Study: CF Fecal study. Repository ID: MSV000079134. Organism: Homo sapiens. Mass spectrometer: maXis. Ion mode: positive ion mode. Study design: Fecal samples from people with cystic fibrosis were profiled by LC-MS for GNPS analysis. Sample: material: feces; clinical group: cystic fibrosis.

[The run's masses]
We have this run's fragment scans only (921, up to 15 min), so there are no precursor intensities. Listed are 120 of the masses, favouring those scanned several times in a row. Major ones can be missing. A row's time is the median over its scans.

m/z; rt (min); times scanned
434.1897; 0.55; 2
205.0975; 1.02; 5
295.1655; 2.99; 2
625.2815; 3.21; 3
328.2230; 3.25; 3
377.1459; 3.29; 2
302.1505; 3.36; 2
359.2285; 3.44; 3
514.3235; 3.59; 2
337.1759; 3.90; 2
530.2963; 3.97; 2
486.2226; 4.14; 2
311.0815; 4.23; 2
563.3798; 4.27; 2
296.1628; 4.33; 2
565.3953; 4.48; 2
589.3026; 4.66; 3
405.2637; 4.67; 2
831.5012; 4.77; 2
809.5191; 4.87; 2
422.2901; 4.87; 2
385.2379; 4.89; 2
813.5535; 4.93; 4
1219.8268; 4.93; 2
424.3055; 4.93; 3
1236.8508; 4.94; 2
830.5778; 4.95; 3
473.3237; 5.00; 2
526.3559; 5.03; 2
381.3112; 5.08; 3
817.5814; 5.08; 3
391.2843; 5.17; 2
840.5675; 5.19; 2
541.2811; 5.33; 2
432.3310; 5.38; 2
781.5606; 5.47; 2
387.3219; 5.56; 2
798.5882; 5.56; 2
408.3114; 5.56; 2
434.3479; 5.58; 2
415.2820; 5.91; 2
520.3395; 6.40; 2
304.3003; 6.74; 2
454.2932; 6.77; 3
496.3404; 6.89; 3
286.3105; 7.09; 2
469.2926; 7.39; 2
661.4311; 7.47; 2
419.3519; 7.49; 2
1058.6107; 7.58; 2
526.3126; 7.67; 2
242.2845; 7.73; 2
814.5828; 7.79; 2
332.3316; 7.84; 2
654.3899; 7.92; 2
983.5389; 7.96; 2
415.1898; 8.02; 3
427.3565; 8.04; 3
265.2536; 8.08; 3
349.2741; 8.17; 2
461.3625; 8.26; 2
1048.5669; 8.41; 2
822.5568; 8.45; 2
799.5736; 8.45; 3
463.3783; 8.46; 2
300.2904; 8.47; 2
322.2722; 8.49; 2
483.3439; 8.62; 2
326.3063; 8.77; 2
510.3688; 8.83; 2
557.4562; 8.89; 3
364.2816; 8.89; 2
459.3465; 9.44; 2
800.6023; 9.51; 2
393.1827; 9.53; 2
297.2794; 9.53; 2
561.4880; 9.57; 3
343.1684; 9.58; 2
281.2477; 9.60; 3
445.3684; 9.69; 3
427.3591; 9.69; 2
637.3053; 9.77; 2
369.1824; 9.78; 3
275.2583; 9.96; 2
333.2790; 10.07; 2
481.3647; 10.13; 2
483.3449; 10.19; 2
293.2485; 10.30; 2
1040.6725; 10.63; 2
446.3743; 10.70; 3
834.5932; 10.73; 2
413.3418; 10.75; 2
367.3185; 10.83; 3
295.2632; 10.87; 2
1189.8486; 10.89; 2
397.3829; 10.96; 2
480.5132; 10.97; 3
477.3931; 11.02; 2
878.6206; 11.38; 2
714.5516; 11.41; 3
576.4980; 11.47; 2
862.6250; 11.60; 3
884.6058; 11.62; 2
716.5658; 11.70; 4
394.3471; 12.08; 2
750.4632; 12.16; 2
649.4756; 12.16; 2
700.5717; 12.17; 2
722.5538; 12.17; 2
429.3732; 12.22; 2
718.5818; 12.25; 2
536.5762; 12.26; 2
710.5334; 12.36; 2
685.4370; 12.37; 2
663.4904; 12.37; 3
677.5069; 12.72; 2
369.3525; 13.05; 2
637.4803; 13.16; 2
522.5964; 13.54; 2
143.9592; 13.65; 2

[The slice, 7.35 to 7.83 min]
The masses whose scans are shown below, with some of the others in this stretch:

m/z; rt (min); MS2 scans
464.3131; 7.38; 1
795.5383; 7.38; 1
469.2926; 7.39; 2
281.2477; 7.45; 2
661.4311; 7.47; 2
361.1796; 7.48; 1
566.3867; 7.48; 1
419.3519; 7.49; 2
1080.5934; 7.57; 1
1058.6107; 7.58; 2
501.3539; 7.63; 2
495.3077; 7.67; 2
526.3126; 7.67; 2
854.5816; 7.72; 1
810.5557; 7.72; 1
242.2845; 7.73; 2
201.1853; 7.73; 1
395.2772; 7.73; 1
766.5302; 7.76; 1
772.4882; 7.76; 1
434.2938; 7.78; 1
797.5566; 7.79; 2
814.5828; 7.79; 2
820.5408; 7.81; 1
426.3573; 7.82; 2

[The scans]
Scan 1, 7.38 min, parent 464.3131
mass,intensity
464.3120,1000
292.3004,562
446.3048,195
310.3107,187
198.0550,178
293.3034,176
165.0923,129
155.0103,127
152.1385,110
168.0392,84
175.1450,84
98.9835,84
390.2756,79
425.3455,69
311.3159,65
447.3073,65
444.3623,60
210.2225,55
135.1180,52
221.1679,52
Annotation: C23H46NO6P, [M+H]+: LPE O-18:2 or an isomer (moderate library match).
Peak formulas, by exact mass: 464.3120: C23H47NO6P+ (precursor); 446.3048: C23H45NO5P+ (loss of H2O); 390.2756: C20H41NO4P+ (loss of C3H6O2); 310.3107: C20H40NO+; 292.3004: C20H38N+; 155.0103: C3H8O5P+

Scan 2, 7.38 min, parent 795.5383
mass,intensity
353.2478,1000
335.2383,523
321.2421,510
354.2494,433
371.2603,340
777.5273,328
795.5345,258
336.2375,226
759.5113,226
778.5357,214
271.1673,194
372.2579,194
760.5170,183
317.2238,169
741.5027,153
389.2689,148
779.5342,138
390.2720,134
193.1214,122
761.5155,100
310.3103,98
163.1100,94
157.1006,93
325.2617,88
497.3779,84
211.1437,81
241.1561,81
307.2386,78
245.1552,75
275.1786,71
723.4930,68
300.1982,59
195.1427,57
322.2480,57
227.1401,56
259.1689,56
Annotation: Neutral losses: H2O to 777.5273. Low-mass fragments fit 157.1006 C12H13+.

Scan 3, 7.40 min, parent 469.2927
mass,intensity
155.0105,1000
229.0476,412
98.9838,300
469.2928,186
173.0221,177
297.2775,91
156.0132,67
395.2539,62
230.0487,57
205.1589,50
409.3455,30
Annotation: [M+H]+ of LPG O-16:1, C22H45O8P. Estimated probability 0.92.
Peak formulas, by exact mass: 469.2928: C22H46O8P+ (precursor); 395.2539: C19H40O6P+ (loss of C3H6O2); 297.2775: C19H37O2+; 229.0476: C6H14O7P+; 205.1589: C14H21O+; 173.0221: C3H10O6P+; 155.0105: C3H8O5P+; 98.9838: H4O4P+

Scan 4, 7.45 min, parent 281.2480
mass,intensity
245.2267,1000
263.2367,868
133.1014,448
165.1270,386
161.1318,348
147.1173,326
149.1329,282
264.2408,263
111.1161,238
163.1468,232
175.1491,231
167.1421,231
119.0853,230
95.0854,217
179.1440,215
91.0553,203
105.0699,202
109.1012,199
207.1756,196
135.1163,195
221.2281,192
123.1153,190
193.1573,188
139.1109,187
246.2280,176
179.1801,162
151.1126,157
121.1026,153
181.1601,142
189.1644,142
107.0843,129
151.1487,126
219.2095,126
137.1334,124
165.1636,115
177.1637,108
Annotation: Likely formula C18H32O2 ([M+H]+, ion C18H33O2+). Estimated probability 0.81. Class: Fatty Acyls.
Peak formulas, by exact mass: 263.2367: C18H31O+ (loss of H2O); 245.2267: C18H29+ (loss of 2 H2O); 207.1756: C14H23O+ (loss of C4H10O); 179.1801: C13H23+; 179.1440: C12H19O+; 177.1637: C13H21+; 165.1636: C12H21+; 165.1270: C11H17O+; 151.1487: C11H19+; 151.1126: C10H15O+; 149.1329: C11H17+; 147.1173: C11H15+; 139.1109: C9H15O+; 137.1334: C10H17+; 135.1163: C10H15+; 133.1014: C10H13+; 119.0853: C9H11+; 111.1161: C8H15+; 109.1012: C8H13+; 105.0699: C8H9+; 95.0854: C7H11+

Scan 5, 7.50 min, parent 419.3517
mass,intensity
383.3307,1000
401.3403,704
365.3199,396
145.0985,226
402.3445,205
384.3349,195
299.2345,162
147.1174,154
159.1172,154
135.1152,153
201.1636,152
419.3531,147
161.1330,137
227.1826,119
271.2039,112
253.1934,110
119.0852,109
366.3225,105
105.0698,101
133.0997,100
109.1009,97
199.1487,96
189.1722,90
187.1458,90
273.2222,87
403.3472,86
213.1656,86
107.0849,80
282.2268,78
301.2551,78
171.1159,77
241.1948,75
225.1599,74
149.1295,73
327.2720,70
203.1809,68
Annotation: Composition C27H47O3+; not identified further. Estimated probability 1.00. Class: Steroids and steroid derivatives.
Peak formulas, by exact mass: 419.3531: C27H47O3+ (precursor); 401.3403: C27H45O2+ (loss of H2O); 383.3307: C27H43O+ (loss of 2 H2O); 365.3199: C27H41+ (loss of 3 H2O); 273.2222: C19H29O+; 201.1636: C15H21+; 199.1487: C15H19+; 171.1159: C13H15+; 161.1330: C12H17+; 159.1172: C12H15+; 147.1174: C11H15+; 119.0852: C9H11+; 109.1009: C8H13+; 107.0849: C8H11+; 105.0698: C8H9+

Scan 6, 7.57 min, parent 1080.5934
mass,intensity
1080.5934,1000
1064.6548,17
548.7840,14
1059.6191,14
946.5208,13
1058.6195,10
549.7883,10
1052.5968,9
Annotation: Best ion formula, uncertain: C56H83N9NaO9S+. Another ion of the same compound would help confirm this.

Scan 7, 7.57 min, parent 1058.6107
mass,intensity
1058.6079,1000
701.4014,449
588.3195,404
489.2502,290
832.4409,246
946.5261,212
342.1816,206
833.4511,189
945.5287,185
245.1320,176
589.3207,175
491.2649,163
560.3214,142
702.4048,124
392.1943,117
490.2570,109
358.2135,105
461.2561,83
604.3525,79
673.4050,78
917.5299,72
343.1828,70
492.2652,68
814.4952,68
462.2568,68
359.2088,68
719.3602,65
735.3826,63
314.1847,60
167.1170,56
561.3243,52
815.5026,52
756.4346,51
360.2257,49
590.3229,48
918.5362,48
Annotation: Likely formula C56H83N9O9S ([M+H]+, ion C56H84N9O9S+). Estimated probability 0.88. Class: Carboxylic acids and derivatives.
Ranked candidates for C56H83N9O9S [M+H]+: Cyclolinopeptide B, CCC(C)C1NC(=O)C(C(C)C)NC(=O)C(Cc2ccccc2)NC(=O)C(Cc2ccccc2)NC(=O)C2CCCN2C(=O)C2CCCN2C(=O)C(C(C)CC)NC(=O)C(CC(C)C)NC(=O)C(CCSC)NC1=O 0.47; CCC(C)C1NC(=O)C(CCSC)NC(=O)C(C(C)CC)NC(=O)C(C(C)C)NC(=O)C(Cc2ccccc2)NC(=O)C(Cc2ccccc2)NC(=O)C2CCCN2C(=O)C2CCCN2C(=O)C(C(C)CC)NC1=O 0.13; something else 0.40

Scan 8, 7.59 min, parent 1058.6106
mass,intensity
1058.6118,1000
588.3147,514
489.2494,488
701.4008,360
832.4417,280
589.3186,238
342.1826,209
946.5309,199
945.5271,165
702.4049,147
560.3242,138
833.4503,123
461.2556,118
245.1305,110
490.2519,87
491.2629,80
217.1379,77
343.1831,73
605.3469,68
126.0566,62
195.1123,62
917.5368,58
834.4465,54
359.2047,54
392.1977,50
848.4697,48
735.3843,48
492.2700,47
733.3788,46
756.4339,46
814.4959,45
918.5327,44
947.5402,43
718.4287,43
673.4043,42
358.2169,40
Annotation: Likely formula C56H83N9O9S ([M+H]+, ion C56H84N9O9S+). Estimated probability 0.89.
Peak formulas, by exact mass: 1058.6118: C56H84N9O9S+ (precursor); 217.1379: C10H21N2OS+; 195.1123: C10H15N2O2+
Ranked candidates for C56H83N9O9S [M+H]+: Cyclolinopeptide B, CCC(C)C1NC(=O)C(C(C)C)NC(=O)C(Cc2ccccc2)NC(=O)C(Cc2ccccc2)NC(=O)C2CCCN2C(=O)C2CCCN2C(=O)C(C(C)CC)NC(=O)C(CC(C)C)NC(=O)C(CCSC)NC1=O 0.47; CCC(C)C1NC(=O)C(CCSC)NC(=O)C(C(C)CC)NC(=O)C(C(C)C)NC(=O)C(Cc2ccccc2)NC(=O)C(Cc2ccccc2)NC(=O)C2CCCN2C(=O)C2CCCN2C(=O)C(C(C)CC)NC1=O 0.13; something else 0.40

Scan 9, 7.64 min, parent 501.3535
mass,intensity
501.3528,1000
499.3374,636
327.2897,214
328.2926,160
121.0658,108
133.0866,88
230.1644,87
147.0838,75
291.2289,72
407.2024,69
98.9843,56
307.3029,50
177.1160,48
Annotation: Low-mass fragments fit 133.0866 C6H13O3+, 121.0658 C8H9O+.

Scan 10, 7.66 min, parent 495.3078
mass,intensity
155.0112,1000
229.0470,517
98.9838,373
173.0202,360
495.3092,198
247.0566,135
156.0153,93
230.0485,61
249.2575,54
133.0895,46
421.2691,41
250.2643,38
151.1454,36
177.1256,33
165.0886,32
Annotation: Likely the lipid LPG O-18:2 (C24H47O8P, [M+H]+). Estimated probability 0.74.
Peak formulas, by exact mass: 495.3092: C24H48O8P+ (precursor); 421.2691: C21H42O6P+ (loss of C3H6O2); 249.2575: C18H33+; 247.0566: C6H16O8P+; 229.0470: C6H14O7P+; 173.0202: C3H10O6P+; 155.0112: C3H8O5P+; 98.9838: H4O4P+

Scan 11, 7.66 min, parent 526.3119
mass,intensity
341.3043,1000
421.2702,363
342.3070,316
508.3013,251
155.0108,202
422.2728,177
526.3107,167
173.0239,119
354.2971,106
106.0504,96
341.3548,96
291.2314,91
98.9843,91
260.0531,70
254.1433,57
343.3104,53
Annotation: Likely the lipid LPS 18:0 (C24H48NO9P, [M+H]+). Estimated probability 0.74.
Peak formulas, by exact mass: 526.3107: C24H49NO9P+ (precursor); 508.3013: C24H47NO8P+ (loss of H2O); 421.2702: C21H42O6P+; 341.3043: C21H41O3+; 260.0531: C6H15NO8P+; 155.0108: C3H8O5P+; 106.0504: C3H8NO3+; 98.9843: H4O4P+

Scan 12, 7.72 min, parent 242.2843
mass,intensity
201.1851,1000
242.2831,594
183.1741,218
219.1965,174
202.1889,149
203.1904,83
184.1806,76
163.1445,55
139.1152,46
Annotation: Best ion formula, uncertain: C16H36N+. This scan alone may not settle the call. Much of the strong signal is not assigned to this ion.

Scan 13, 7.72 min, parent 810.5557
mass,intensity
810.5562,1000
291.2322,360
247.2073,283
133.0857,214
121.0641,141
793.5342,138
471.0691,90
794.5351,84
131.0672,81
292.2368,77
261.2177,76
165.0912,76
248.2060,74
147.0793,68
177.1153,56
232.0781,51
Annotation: Tentatively CCCCCCCCCc1ccc(OCCOCCOCCOCCOCCOCCOCCOCCOCCOCCOCCOCCOCCO)cc1 (C41H76O14, [M+NH4]+). Estimated probability 0.54.
Peak formulas, by exact mass: 810.5562: C41H80NO14+ (precursor); 793.5342: C41H77O14+ (loss of NH3); 291.2322: C19H31O2+; 247.2073: C17H27O+; 177.1153: C11H15NO+•; 165.0912: C10H13O2+; 133.0857: C6H13O3+; 121.0641: C8H9O+

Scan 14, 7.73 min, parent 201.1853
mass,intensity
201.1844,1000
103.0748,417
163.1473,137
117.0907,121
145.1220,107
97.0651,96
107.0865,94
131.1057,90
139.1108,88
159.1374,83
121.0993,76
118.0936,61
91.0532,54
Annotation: Likely formula C12H24O2 ([M+H]+, ion C12H25O2+). Estimated probability 0.93.
Peak formulas, by exact mass: 201.1844: C12H25O2+ (precursor); 159.1374: C9H19O2+ (loss of C3H6); 145.1220: C8H17O2+ (loss of C4H8); 117.0907: C6H13O2+ (loss of C6H12); 107.0865: C8H11+; 103.0748: C5H11O2+ (loss of C7H14); 97.0651: C6H9O+
Ranked candidates for C12H24O2 [M+H]+: Methyl undecanoate, CCCCCCCCCCC(=O)OC 0.13; Dodecanoic acid, CCCCCCCCCCCC(=O)O 0.09; something else 0.78

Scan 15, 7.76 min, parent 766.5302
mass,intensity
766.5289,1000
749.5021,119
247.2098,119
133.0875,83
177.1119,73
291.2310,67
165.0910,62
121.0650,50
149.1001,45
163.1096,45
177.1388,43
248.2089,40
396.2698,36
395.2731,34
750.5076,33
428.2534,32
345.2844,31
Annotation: Best ion formula, uncertain: C39H76NO13+.

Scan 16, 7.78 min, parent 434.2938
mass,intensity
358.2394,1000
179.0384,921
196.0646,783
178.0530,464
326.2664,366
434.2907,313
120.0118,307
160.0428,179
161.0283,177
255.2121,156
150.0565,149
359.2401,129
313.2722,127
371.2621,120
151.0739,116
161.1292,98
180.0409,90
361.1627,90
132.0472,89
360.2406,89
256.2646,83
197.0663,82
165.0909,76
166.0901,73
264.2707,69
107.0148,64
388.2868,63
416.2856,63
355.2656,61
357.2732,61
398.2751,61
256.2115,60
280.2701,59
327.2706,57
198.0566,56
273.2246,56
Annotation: Tentatively CCCCCCCCCCCCCCCC(=O)NC(CSCC(O)CO)C(=O)O or a related isomer (C22H43NO5S, [M+H]+). Estimated probability 0.61. Class: Carboxylic acids and derivatives.
Peak formulas, by exact mass: 434.2907: C22H44NO5S+ (precursor); 416.2856: C22H42NO4S+ (loss of H2O); 388.2868: C21H42NO3S+ (loss of CH2O2); 371.2621: C21H39O3S+ (loss of CH5NO2); 358.2394: C19H36NO3S+ (loss of C3H8O2); 355.2656: C21H39O2S+ (loss of CH5NO3); 313.2722: C19H37O3+; 273.2246: C16H33OS+; 256.2646: C16H34NO+; 255.2121: C19H27+; 196.0646: C6H14NO4S+; 179.0384: C6H11O4S+; 178.0530: C6H12NO3S+; 166.0901: C6H16NO2S+; 165.0909: C10H13O2+; 160.0428: C6H10NO2S+; 132.0472: C5H10NOS+; 120.0118: C3H6NO2S+

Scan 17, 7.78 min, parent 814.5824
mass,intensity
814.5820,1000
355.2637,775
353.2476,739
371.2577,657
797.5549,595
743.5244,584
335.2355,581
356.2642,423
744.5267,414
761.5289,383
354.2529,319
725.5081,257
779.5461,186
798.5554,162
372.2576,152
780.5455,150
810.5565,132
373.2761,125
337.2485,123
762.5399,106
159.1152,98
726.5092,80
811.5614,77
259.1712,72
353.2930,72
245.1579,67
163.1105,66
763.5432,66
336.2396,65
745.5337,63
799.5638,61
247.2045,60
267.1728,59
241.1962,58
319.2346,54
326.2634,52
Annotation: Neutral losses: NH3 to 797.5549, H2O + NH3 to 779.5461.

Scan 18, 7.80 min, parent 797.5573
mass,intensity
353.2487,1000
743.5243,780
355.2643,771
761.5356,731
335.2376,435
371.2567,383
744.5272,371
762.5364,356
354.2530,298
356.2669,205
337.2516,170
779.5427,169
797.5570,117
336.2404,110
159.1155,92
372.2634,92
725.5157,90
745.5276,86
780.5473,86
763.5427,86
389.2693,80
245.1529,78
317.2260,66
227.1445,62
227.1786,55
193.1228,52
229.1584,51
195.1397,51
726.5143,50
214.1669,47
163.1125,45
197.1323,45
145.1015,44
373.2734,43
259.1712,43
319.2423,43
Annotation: Best ion formula, uncertain: C48H77O9+. Estimated probability 0.55.
Peak formulas, by exact mass: 797.5570: C48H77O9+ (precursor); 779.5427: C48H75O8+ (loss of H2O); 761.5356: C48H73O7+ (loss of 2 H2O); 743.5243: C48H71O6+ (loss of 3 H2O); 725.5157: C48H69O5+; 389.2693: C24H37O4+; 373.2734: C24H37O3+; 371.2567: C24H35O3+; 355.2643: C24H35O2+; 353.2487: C24H33O2+; 337.2516: C24H33O+; 335.2376: C24H31O+; 319.2423: C24H31+; 317.2260: C24H29+; 245.1529: C16H21O2+; 229.1584: C16H21O+; 227.1786: C17H23+; 227.1445: C16H19O+; 197.1323: C15H17+; 193.1228: C12H17O2+; 163.1125: C11H15O+; 145.1015: C11H13+
Ranked candidates for C48H76O9 [M+H]+: CC(CCC(=O)OC1CCC2(C)C(C1)CC(O)C1C2CC(O)C2(C)C(C(C)CCC(=O)O)CCC12)C1CCC2C3C(=O)CC4CC(O)CCC4(C)C3CC(O)C12C (in silico) 0.19; something else 0.81

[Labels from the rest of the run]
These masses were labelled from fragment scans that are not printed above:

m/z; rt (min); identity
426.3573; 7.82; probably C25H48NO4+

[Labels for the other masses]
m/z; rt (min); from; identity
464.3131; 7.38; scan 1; tentatively LPE O-18:2 or an isomer, C23H46NO6P [M+H]+
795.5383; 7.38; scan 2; no label
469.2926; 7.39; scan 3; LPG O-16:1, C22H45O8P [M+H]+
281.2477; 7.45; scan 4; probably C18H32O2 [M+H]+
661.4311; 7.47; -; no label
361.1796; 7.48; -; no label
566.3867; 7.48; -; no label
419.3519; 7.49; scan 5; C27H47O3+
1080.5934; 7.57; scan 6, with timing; probably [M+Na]+ of the molecule that gives 1058.6107 (C56H83N9O9S)
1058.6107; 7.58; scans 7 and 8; probably C56H83N9O9S [M+H]+
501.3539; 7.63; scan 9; no label
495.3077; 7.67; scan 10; likely LPG O-18:2, C24H47O8P [M+H]+
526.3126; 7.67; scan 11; likely LPS 18:0, C24H48NO9P [M+H]+
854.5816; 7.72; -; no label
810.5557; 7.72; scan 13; tentatively CCCCCCCCCc1ccc(OCCOCCOCCOCCOCCOCCOCCOCCOCCOCCOCCOCCOCCO)cc1, C41H76O14 [M+NH4]+, usually a lab contaminant
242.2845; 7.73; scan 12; tentatively C16H36N+ (the spectrum may be mixed)
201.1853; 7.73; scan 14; probably C12H24O2 [M+H]+
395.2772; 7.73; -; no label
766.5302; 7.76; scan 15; tentatively C39H76NO13+
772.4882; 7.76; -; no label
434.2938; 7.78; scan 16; tentatively CCCCCCCCCCCCCCCC(=O)NC(CSCC(O)CO)C(=O)O or an isomer, C22H43NO5S [M+H]+
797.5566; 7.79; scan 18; tentatively C48H77O9+
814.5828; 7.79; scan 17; no label
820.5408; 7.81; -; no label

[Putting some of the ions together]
- At 7.58 min, 2 masses probably come from one molecule, C56H83N9O9S: 1058.6107 [M+H]+ and 1080.5934 [M+Na]+.